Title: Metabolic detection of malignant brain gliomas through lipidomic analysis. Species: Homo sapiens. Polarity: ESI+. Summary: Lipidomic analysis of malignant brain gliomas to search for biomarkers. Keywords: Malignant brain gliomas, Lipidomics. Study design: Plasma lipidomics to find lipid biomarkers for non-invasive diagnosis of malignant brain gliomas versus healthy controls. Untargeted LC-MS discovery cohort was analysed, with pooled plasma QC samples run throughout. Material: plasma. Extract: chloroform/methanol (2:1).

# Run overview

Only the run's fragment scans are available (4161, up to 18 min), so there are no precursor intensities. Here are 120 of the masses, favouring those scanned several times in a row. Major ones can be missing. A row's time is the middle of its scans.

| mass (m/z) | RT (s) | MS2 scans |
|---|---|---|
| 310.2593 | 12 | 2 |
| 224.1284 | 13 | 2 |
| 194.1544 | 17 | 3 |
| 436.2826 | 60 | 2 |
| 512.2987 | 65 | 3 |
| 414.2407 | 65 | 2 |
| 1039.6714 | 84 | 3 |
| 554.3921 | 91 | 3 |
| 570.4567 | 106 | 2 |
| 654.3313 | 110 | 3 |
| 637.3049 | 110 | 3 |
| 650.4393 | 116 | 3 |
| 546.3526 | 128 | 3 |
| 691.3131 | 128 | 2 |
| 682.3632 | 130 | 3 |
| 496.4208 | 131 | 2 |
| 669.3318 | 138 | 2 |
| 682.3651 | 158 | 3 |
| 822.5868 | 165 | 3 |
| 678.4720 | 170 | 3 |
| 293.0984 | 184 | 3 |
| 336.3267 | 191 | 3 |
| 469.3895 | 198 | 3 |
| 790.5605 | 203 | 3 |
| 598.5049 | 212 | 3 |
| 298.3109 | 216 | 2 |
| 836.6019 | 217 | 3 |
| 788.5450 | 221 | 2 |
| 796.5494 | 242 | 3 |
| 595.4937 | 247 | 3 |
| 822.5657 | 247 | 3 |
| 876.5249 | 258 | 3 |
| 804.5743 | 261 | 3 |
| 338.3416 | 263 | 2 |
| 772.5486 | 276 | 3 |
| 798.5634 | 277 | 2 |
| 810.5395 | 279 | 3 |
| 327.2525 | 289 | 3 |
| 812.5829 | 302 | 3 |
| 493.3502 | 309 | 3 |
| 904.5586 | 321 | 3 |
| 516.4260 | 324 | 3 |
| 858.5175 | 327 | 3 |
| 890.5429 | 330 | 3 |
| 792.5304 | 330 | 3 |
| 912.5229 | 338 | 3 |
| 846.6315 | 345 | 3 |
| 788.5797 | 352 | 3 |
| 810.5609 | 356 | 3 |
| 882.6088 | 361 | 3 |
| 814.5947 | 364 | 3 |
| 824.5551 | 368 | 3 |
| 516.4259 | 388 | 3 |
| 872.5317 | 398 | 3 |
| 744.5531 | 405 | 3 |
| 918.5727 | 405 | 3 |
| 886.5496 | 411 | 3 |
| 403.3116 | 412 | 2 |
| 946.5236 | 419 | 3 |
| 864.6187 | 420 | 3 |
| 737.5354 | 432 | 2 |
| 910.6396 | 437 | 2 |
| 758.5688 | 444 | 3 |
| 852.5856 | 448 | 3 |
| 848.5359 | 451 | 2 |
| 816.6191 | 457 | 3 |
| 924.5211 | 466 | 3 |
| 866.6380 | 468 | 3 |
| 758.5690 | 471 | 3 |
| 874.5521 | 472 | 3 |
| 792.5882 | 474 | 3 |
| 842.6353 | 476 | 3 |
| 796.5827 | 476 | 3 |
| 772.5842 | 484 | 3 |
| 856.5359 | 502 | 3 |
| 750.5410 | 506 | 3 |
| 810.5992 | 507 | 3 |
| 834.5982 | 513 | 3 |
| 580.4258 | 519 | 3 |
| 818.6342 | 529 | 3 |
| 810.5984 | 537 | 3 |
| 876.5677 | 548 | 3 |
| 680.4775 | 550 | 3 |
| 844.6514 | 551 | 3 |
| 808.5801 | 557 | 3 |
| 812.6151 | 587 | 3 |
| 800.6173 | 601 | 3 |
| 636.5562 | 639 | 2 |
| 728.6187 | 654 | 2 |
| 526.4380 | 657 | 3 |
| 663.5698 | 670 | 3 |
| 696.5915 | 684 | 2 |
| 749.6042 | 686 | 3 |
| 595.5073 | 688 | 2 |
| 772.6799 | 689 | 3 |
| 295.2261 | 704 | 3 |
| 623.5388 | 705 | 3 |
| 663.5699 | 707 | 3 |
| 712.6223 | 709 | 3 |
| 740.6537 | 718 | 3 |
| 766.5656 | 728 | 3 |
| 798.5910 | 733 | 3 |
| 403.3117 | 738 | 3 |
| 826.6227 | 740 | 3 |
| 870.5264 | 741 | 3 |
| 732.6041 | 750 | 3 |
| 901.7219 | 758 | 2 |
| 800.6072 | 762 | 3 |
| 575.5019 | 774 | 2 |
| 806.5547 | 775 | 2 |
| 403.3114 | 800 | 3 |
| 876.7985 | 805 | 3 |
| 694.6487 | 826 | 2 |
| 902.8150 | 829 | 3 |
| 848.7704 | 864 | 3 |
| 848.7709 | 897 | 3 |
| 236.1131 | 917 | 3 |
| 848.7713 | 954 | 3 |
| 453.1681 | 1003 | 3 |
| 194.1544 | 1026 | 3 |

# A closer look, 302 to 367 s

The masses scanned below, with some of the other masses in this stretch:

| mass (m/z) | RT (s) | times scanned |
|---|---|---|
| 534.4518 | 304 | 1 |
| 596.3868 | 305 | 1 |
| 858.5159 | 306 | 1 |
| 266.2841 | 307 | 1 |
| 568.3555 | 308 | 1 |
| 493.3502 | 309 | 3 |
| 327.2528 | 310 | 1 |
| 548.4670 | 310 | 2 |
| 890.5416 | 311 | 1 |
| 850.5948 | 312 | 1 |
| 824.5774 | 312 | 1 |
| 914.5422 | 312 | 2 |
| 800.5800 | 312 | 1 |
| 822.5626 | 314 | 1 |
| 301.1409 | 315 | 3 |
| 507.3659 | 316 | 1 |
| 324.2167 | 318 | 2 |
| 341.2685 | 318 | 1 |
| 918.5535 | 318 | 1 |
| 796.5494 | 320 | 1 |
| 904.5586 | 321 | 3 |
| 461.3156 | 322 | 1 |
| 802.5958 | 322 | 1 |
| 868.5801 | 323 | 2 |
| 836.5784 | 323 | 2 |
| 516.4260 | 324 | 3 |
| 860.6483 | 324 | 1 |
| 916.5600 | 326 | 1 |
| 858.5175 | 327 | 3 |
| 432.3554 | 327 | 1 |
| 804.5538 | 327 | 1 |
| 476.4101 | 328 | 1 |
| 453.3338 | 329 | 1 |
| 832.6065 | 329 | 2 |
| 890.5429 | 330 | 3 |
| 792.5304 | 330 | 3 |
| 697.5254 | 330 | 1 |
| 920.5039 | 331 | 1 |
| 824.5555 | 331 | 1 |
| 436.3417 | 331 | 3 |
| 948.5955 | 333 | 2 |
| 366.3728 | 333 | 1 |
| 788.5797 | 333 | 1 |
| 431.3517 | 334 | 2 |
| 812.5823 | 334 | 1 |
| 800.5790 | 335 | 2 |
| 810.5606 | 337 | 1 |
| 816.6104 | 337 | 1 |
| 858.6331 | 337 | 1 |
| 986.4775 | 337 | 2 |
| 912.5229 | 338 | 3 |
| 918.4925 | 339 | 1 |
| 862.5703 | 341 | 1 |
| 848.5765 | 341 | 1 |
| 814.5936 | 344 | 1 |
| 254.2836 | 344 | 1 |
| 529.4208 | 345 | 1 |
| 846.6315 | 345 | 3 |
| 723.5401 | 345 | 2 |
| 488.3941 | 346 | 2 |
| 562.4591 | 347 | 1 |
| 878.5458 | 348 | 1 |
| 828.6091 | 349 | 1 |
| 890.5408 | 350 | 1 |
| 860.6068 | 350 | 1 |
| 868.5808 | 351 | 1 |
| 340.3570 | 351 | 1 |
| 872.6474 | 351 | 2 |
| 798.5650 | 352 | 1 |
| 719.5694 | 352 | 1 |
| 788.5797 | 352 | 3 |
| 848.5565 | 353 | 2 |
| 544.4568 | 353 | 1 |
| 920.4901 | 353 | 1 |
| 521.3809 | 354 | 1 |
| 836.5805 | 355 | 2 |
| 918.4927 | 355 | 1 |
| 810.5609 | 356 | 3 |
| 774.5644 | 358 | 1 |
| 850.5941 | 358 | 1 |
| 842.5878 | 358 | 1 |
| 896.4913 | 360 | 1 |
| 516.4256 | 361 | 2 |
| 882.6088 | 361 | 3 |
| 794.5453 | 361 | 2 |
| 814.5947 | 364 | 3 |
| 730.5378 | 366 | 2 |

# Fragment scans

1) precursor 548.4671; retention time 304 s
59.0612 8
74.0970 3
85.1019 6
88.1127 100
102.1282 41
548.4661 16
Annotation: Best ion formula, uncertain: C32H63NNaO4+. This ion alone may not settle the call. (p = 0.88).
Fragment ions:
- 85.1019 C6H13+
- 88.1127 C5H14N+
- 102.1282 C6H16N+
- 548.4661 C32H63NNaO4+ precursor

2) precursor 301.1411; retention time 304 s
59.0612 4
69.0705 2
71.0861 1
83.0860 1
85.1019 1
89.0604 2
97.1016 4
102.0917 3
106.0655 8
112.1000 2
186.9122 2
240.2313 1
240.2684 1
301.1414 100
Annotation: Low-mass fragments fit 106.0655 C7H8N+, 97.1016 C7H13+, 89.0604 C4H9O2+, 85.1019 C6H13+, 83.0860 C6H11+, 71.0861 C5H11+, 69.0705 C5H9+, 59.0612 C2H7N2+.

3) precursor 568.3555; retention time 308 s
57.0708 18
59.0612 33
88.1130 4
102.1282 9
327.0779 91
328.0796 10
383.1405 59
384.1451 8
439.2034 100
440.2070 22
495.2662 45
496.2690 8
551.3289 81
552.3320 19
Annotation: Likely formula C34H47O4P ([M+NH4]+, ion C34H51NO4P+). (p = 0.89). Likely class: Organic phosphoric acids and derivatives.
Possible structures for C34H47O4P [M+NH4]+ (probability):
- 44% bis(2,4-ditert-butylphenyl) phenyl phosphate, CC(C)(C)c1ccc(OP(=O)(Oc2ccccc2)Oc2ccc(C(C)(C)C)cc2C(C)(C)C)c(C(C)(C)C)c1
- 4% CC(C)(C)c1ccc(OP(=O)(Oc2ccc(C(C)(C)C)cc2)Oc2ccc(C(C)(C)C)cc2C(C)(C)C)cc1 (in silico)
- 52% something else
Fragment ions:
- 57.0708 C4H9+
- 327.0779 C18H16O4P+
- 383.1405 C22H24O4P+
- 439.2034 C26H32O4P+
- 495.2662 C30H40O4P+ loss of C4H11N
- 551.3289 C34H48O4P+ loss of NH3

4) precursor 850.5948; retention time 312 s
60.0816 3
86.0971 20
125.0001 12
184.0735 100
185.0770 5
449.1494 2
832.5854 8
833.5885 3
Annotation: Tentatively the lipid PC 40:6;O (C48H84NO9P, [M+H]+). (p = 0.68).
Fragment ions:
- 86.0971 C5H12N+
- 125.0001 C2H6O4P+
- 832.5854 C48H83NO8P+ loss of H2O

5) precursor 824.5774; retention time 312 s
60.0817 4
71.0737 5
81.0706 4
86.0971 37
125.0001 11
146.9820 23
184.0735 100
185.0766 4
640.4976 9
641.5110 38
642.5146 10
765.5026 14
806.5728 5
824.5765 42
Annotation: Likely the lipid PC 38:5;O (C46H82NO9P, [M+H]+). This scan alone may not settle the call. (p = 0.85).
Fragment ions:
- 86.0971 C5H12N+
- 125.0001 C2H6O4P+
- 806.5728 C46H81NO8P+ loss of H2O
- 824.5765 C46H83NO9P+ precursor

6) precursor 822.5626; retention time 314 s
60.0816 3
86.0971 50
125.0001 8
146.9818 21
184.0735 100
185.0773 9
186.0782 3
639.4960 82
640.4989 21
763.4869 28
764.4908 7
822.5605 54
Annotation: Best ion formula, uncertain: C44H82NNaO9P+. (p = 0.84). Likely class: Glycerophospholipids. This ion alone may not settle the call.
Fragment ions:
- 86.0971 C5H12N+
- 146.9818 C2H5NaO4P+
- 763.4869 C41H73NaO9P+ loss of C3H9N
- 822.5605 C44H82NNaO9P+ precursor

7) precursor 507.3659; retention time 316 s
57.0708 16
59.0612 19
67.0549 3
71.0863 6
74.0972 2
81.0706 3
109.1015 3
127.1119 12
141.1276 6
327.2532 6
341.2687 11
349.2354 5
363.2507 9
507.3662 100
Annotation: The ion is C28H52NaO6+. (p = 0.98). Likely class: Glycerolipids.
Fragment ions:
- 57.0708 C4H9+
- 67.0549 C5H7+
- 71.0863 C5H11+
- 81.0706 C6H9+
- 109.1015 C8H13+
- 127.1119 C8H15O+
- 141.1276 C9H17O+
- 349.2354 C19H34NaO4+
- 363.2507 C20H36NaO4+
- 507.3662 C28H52NaO6+ precursor

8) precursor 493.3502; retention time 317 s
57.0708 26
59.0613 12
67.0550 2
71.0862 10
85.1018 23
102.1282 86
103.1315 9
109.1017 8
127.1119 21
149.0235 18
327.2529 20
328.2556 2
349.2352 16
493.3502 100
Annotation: The ion is C27H50NaO6+. (p = 0.99). Likely class: Glycerolipids.
Fragment ions:
- 57.0708 C4H9+
- 71.0862 C5H11+
- 85.1018 C6H13+
- 109.1017 C8H13+
- 127.1119 C8H15O+
- 149.0235 C8H5O3+
- 349.2352 C19H34NaO4+
- 493.3502 C27H50NaO6+ precursor

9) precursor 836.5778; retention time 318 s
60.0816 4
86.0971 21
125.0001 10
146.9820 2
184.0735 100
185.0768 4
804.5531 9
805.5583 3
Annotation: Best ion formula, uncertain: C47H83NO9P+.
Fragment ions:
- 86.0971 C5H12N+
- 125.0001 C2H6O4P+
- 804.5531 C46H79NO8P+ loss of CH4O

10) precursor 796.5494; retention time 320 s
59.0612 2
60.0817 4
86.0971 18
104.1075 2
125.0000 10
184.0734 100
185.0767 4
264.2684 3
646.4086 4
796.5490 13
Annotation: Likely formula C44H78NO9P ([M+H]+, ion C44H79NO9P+). (p = 0.80). Likely class: Glycerophospholipids.
Fragment ions:
- 86.0971 C5H12N+
- 125.0000 C2H6O4P+
- 646.4086 C33H61NO9P+
- 796.5490 C44H79NO9P+ precursor

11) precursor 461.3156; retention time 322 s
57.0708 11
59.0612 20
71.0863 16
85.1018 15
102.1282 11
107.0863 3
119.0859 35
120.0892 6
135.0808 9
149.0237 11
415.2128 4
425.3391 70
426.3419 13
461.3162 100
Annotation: Mass differences fit HCl to 425.3391. Low-mass fragments fit 119.0859 C9H11+, 102.1282 C6H16N+, 85.1018 C6H13+, 71.0863 C5H11+, 59.0612 C2H7N2+, 57.0708 C4H9+.

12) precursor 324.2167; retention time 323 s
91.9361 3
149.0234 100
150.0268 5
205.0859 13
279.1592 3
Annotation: [M+NH4]+ of C18H26O4; a weak lead is 2-O-(3-methylbutyl) 1-O-pentyl benzene-1,2-dicarboxylate, CCCCCOC(=O)c1ccccc1C(=O)OCCC(C)C or something close to it. (p = 0.51). Likely class: Benzene and substituted derivatives.
Fragment ions:
- 149.0234 C8H5O3+

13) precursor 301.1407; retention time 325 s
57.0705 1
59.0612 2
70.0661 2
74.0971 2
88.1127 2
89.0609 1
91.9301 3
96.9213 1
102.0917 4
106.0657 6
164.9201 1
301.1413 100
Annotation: Low-mass fragments fit 106.0657 C7H8N+, 89.0609 C4H9O2+, 88.1127 C5H14N+, 74.0971 C4H12N+, 70.0661 C4H8N+, 59.0612 C2H7N2+, 57.0705 C4H9+.

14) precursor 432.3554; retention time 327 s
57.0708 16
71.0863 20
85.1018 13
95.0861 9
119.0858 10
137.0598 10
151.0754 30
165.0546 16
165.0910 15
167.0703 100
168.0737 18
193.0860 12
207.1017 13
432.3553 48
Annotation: Best ion formula, uncertain: C28H47O3+. What was isolated is the M+1 isotope of that ion. (p = 0.88)

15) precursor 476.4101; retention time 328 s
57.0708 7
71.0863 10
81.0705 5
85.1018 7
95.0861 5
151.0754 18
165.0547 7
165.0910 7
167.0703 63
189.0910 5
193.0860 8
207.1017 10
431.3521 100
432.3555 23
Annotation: Ranked ion formulas (unconfirmed): C30H54NO3+, score 0.83. If right, neutral C30H53NO3, [M+H]+. If C30H54NO3+: peaks explained: 431.3521 C28H47O3+, 207.1017 C12H15O3+, 193.0860 C11H13O3+, 189.0910 C12H13O2+, 167.0703 C9H11O3+, 165.0910 C10H13O2+, 165.0547 C9H9O3+, 151.0754 C9H11O2+, 95.0861 C7H11+, 85.1018 C6H13+, 81.0705 C6H9+, 71.0863 C5H11+, 57.0708 C4H9+. Mass differences fit C2H7N to 431.3521.

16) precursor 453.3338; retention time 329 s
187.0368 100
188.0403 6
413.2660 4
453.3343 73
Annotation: Likely formula C28H46O3 ([M+Na]+, ion C28H46NaO3+). This ion alone may not settle the call. (p = 0.71).
Fragment ions:
- 187.0368 C9H8NaO3+
- 453.3343 C28H46NaO3+ precursor

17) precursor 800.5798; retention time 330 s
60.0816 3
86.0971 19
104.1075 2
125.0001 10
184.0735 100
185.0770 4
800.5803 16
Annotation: Best ion formula, uncertain: C44H83NO9P+. (p = 0.88). Likely class: Glycerophospholipids.
Fragment ions:
- 86.0971 C5H12N+
- 125.0001 C2H6O4P+
- 800.5803 C44H83NO9P+ precursor

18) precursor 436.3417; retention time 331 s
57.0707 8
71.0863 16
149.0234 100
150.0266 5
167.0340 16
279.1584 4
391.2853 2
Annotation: Likely formula C26H42O4 ([M+NH4]+, ion C26H46NO4+). (p = 0.92). Likely class: Benzene and substituted derivatives.
Possible structures for C26H42O4 [M+NH4]+ (probability):
- 11% Dinonyl phthalate, CCCCCCCCCOC(=O)c1ccccc1C(=O)OCCCCCCCCC
- 5% Octyl decyl phthalate, CCCCCCCCCCOC(=O)c1ccccc1C(=O)OCCCCCCCC
- 4% 1-O-heptyl 2-O-undecyl benzene-1,2-dicarboxylate, CCCCCCCCCCCOC(=O)c1ccccc1C(=O)OCCCCCCC
- 3% bis(2-ethylheptyl) benzene-1,2-dicarboxylate, CCCCCC(CC)COC(=O)c1ccccc1C(=O)OCC(CC)CCCCC
- 77% something else
Fragment ions:
- 57.0707 C4H9+
- 71.0863 C5H11+
- 149.0234 C8H5O3+
- 167.0340 C8H7O4+

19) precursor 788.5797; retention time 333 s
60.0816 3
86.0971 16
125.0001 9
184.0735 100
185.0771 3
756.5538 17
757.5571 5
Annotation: Best ion formula, uncertain: C43H83NO9P+.
Fragment ions:
- 86.0971 C5H12N+
- 125.0001 C2H6O4P+
- 756.5538 C42H79NO8P+ loss of CH4O

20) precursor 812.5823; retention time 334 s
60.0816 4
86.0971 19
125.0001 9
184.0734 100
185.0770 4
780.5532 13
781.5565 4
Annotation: Best ion formula, uncertain: C45H83NO9P+.
Fragment ions:
- 86.0971 C5H12N+
- 125.0001 C2H6O4P+
- 780.5532 C44H79NO8P+ loss of CH4O

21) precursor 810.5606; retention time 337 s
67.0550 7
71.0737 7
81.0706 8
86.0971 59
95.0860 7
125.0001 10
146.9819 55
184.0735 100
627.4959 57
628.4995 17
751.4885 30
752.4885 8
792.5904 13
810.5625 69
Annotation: Best ion formula, uncertain: C43H82NNaO9P+. (p = 0.86). Likely class: Glycerophospholipids.
Fragment ions:
- 67.0550 C5H7+
- 81.0706 C6H9+
- 86.0971 C5H12N+
- 95.0860 C7H11+
- 146.9819 C2H5NaO4P+
- 751.4885 C40H73NaO9P+ loss of C3H9N
- 752.4885 C39H72NNaO9P+ loss of C4H10
- 810.5625 C43H82NNaO9P+ precursor

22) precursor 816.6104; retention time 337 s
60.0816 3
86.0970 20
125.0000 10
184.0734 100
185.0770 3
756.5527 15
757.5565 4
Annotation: Best ion formula, uncertain: C45H87NO9P+.
Fragment ions:
- 86.0970 C5H12N+
- 125.0000 C2H6O4P+
- 756.5527 C42H79NO8P+ loss of C3H8O

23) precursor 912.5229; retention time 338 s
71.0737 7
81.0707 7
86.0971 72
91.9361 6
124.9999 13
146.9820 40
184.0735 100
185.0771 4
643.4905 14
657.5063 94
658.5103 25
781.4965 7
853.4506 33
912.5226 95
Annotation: Mass differences fit C3H9N to 853.4506. Low-mass fragments fit 86.0971 C5H12N+, 81.0707 C6H9+.

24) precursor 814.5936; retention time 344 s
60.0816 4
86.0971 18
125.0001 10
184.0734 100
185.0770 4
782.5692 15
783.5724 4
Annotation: Mass differences fit CH4O to 782.5692. Low-mass fragments fit 86.0971 C5H12N+.

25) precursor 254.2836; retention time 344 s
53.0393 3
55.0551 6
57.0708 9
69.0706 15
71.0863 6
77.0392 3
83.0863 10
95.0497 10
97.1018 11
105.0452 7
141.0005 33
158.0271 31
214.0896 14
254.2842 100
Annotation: The ion is C17H36N+. Possibly formed in the source.

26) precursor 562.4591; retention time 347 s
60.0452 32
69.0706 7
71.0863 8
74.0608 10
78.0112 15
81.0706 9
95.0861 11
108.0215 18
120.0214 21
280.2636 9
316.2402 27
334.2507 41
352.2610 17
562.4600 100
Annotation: Ranked ion formulas (unconfirmed): C31H65NO5P+, score 0.38; C33H60N3O4+, score 0.10. Low-mass fragments fit 95.0861 C7H11+, 81.0706 C6H9+, 74.0608 C3H8NO+, 71.0863 C5H11+, 69.0706 C5H9+, 60.0452 C2H6NO+.

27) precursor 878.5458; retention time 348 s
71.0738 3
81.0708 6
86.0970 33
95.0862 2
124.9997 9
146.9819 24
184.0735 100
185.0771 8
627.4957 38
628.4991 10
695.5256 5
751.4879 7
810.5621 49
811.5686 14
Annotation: Low-mass fragments fit 86.0970 C5H12N+, 81.0708 C6H9+.

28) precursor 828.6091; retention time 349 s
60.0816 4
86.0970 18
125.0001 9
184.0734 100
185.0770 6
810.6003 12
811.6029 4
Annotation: Mass differences fit H2O to 810.6003. Low-mass fragments fit 86.0970 C5H12N+.

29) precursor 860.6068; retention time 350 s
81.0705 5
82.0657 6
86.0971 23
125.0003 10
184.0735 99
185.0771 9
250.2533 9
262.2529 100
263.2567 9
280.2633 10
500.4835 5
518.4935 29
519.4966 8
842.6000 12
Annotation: Mass differences fit H2O to 842.6000. Low-mass fragments fit 86.0971 C5H12N+, 82.0657 C5H8N+.

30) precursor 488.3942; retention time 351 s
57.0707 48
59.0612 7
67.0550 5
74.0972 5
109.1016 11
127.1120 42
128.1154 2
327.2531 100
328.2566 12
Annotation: Best ion formula, uncertain: C27H54NO6+.
Fragment ions:
- 57.0707 C4H9+
- 67.0550 C5H7+
- 109.1016 C8H13+
- 127.1120 C8H15O+
- 327.2531 C19H35O4+

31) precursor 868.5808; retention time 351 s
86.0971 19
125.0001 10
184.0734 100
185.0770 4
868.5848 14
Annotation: Best ion formula, uncertain: C49H84NNaO8P+. This ion alone may not settle the call. (p = 0.78).
Fragment ions:
- 86.0971 C5H12N+
- 868.5848 C49H84NNaO8P+ precursor

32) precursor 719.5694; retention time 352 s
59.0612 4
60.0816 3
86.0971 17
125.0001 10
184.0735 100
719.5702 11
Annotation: Likely formula C39H79N2O7P ([M+H]+, ion C39H80N2O7P+). (p = 0.87).
Fragment ions:
- 59.0612 C2H7N2+
- 86.0971 C5H12N+
- 125.0001 C2H6O4P+
- 719.5702 C39H80N2O7P+ precursor

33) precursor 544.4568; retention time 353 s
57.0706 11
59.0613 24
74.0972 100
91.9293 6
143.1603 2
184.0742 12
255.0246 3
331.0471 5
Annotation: Best ion formula, uncertain: C31H62NO6+. (p = 0.89). Likely class: Glycerolipids.
Fragment ions:
- 57.0706 C4H9+

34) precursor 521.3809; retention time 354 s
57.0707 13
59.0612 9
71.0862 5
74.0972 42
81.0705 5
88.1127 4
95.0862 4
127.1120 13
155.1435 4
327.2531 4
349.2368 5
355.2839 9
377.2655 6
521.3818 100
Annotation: The ion is C29H54NaO6+. (p = 0.99). Likely class: Glycerolipids.
Fragment ions:
- 57.0707 C4H9+
- 71.0862 C5H11+
- 81.0705 C6H9+
- 95.0862 C7H11+
- 127.1120 C8H15O+
- 155.1435 C10H19O+
- 349.2368 C19H34NaO4+
- 377.2655 C21H38NaO4+
- 521.3818 C29H54NaO6+ precursor

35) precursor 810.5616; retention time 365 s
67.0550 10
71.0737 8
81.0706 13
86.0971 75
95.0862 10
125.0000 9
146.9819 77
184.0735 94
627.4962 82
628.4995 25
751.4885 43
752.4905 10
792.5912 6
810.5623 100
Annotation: Best ion formula, uncertain: C43H82NNaO9P+. (p = 0.86).
Fragment ions:
- 67.0550 C5H7+
- 81.0706 C6H9+
- 86.0971 C5H12N+
- 95.0862 C7H11+
- 146.9819 C2H5NaO4P+
- 751.4885 C40H73NaO9P+ loss of C3H9N
- 810.5623 C43H82NNaO9P+ precursor

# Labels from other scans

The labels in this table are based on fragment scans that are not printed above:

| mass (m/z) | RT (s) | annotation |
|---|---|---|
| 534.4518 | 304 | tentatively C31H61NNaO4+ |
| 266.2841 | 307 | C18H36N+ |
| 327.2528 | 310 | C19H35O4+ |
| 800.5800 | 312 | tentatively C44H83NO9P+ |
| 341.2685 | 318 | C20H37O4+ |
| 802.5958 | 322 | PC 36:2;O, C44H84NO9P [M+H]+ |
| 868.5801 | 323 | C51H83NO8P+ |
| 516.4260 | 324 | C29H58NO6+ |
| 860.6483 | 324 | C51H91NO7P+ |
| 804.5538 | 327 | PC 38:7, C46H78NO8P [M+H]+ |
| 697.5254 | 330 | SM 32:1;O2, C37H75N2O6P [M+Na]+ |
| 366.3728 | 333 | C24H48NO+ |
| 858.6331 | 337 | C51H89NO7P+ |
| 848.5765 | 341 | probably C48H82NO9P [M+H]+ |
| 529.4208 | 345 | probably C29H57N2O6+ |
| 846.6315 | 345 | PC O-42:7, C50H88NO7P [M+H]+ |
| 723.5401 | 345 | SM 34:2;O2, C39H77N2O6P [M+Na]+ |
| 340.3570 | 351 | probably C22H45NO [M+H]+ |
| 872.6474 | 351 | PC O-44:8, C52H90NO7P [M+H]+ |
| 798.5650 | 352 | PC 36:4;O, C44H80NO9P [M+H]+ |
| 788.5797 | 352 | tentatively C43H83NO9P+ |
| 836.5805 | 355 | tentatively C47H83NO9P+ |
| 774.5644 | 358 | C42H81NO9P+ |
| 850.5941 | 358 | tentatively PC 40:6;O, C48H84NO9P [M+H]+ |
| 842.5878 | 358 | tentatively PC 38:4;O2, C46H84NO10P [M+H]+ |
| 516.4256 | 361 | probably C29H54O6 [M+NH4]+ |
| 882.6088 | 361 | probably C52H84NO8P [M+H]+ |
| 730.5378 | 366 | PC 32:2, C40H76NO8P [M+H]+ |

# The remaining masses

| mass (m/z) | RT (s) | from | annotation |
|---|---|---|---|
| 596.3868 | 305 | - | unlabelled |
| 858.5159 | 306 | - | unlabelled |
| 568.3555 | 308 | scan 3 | probably C34H47O4P [M+NH4]+ |
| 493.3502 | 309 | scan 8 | C27H50NaO6+ |
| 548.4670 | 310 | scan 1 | tentatively C32H63NNaO4+ |
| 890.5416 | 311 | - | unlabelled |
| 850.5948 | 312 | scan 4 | tentatively PC 40:6;O, C48H84NO9P [M+H]+ |
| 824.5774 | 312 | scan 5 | likely PC 38:5;O, C46H82NO9P [M+H]+ |
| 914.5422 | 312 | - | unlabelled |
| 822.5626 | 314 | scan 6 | tentatively C44H82NNaO9P+ |
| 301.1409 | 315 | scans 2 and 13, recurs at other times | unlabelled (perhaps background, or a peak's tail) |
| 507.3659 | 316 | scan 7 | C28H52NaO6+ |
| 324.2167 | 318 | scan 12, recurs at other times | tentatively 2-O-(3-methylbutyl) 1-O-pentyl benzene-1,2-dicarboxylate or an isomer, C18H26O4 [M+NH4]+, usually a lab contaminant (perhaps background, or a peak's tail) |
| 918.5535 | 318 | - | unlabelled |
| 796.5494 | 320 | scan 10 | probably C44H78NO9P [M+H]+ |
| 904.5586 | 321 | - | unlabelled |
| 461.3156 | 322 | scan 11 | unlabelled |
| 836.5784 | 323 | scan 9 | tentatively C47H83NO9P+ |
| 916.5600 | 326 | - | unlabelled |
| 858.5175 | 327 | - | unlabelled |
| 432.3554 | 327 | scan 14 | perhaps an isotope peak of C28H47O3+ |
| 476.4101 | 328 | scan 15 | unlabelled |
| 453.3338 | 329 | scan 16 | probably C28H46O3 [M+Na]+ |
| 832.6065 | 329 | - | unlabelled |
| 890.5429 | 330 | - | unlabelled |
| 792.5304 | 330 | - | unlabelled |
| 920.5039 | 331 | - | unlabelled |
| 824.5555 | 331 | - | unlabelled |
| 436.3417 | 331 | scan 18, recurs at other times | probably C26H42O4 [M+NH4]+ (perhaps background, or a peak's tail) |
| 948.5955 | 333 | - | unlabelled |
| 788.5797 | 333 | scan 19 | tentatively C43H83NO9P+ |
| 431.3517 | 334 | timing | probably [M+H]+ of the molecule that gives 453.3338 (C28H46O3) |
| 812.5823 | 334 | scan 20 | tentatively C45H83NO9P+ |
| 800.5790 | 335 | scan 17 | tentatively C44H83NO9P+ |
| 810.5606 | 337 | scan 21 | tentatively C43H82NNaO9P+ |
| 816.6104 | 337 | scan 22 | tentatively C45H87NO9P+ |
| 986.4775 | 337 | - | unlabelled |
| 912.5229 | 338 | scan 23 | unlabelled |
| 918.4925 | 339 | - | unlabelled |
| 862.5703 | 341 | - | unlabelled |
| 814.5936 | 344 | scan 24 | unlabelled |
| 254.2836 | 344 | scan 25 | probably C17H36N+ |
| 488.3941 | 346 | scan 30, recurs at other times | tentatively C27H54NO6+ (perhaps background, or a peak's tail) |
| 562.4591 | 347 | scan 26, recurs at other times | unlabelled (perhaps background, or a peak's tail) |
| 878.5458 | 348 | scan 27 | unlabelled |
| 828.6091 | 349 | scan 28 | unlabelled |
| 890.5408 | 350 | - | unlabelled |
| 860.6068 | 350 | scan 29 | unlabelled |
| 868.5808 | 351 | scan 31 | tentatively C49H84NNaO8P+ |
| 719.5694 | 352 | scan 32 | probably C39H79N2O7P [M+H]+ |
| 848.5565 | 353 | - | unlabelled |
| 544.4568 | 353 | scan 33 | tentatively C31H62NO6+ |
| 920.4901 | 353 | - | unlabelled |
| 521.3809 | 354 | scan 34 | C29H54NaO6+ |
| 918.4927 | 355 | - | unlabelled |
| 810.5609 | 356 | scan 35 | tentatively C43H82NNaO9P+ |
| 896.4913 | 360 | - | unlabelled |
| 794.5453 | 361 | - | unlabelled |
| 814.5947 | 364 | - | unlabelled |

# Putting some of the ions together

- At 329 s, 2 masses probably come from one molecule, C28H46O3: 453.3338 [M+Na]+ and 431.3517 [M+H]+.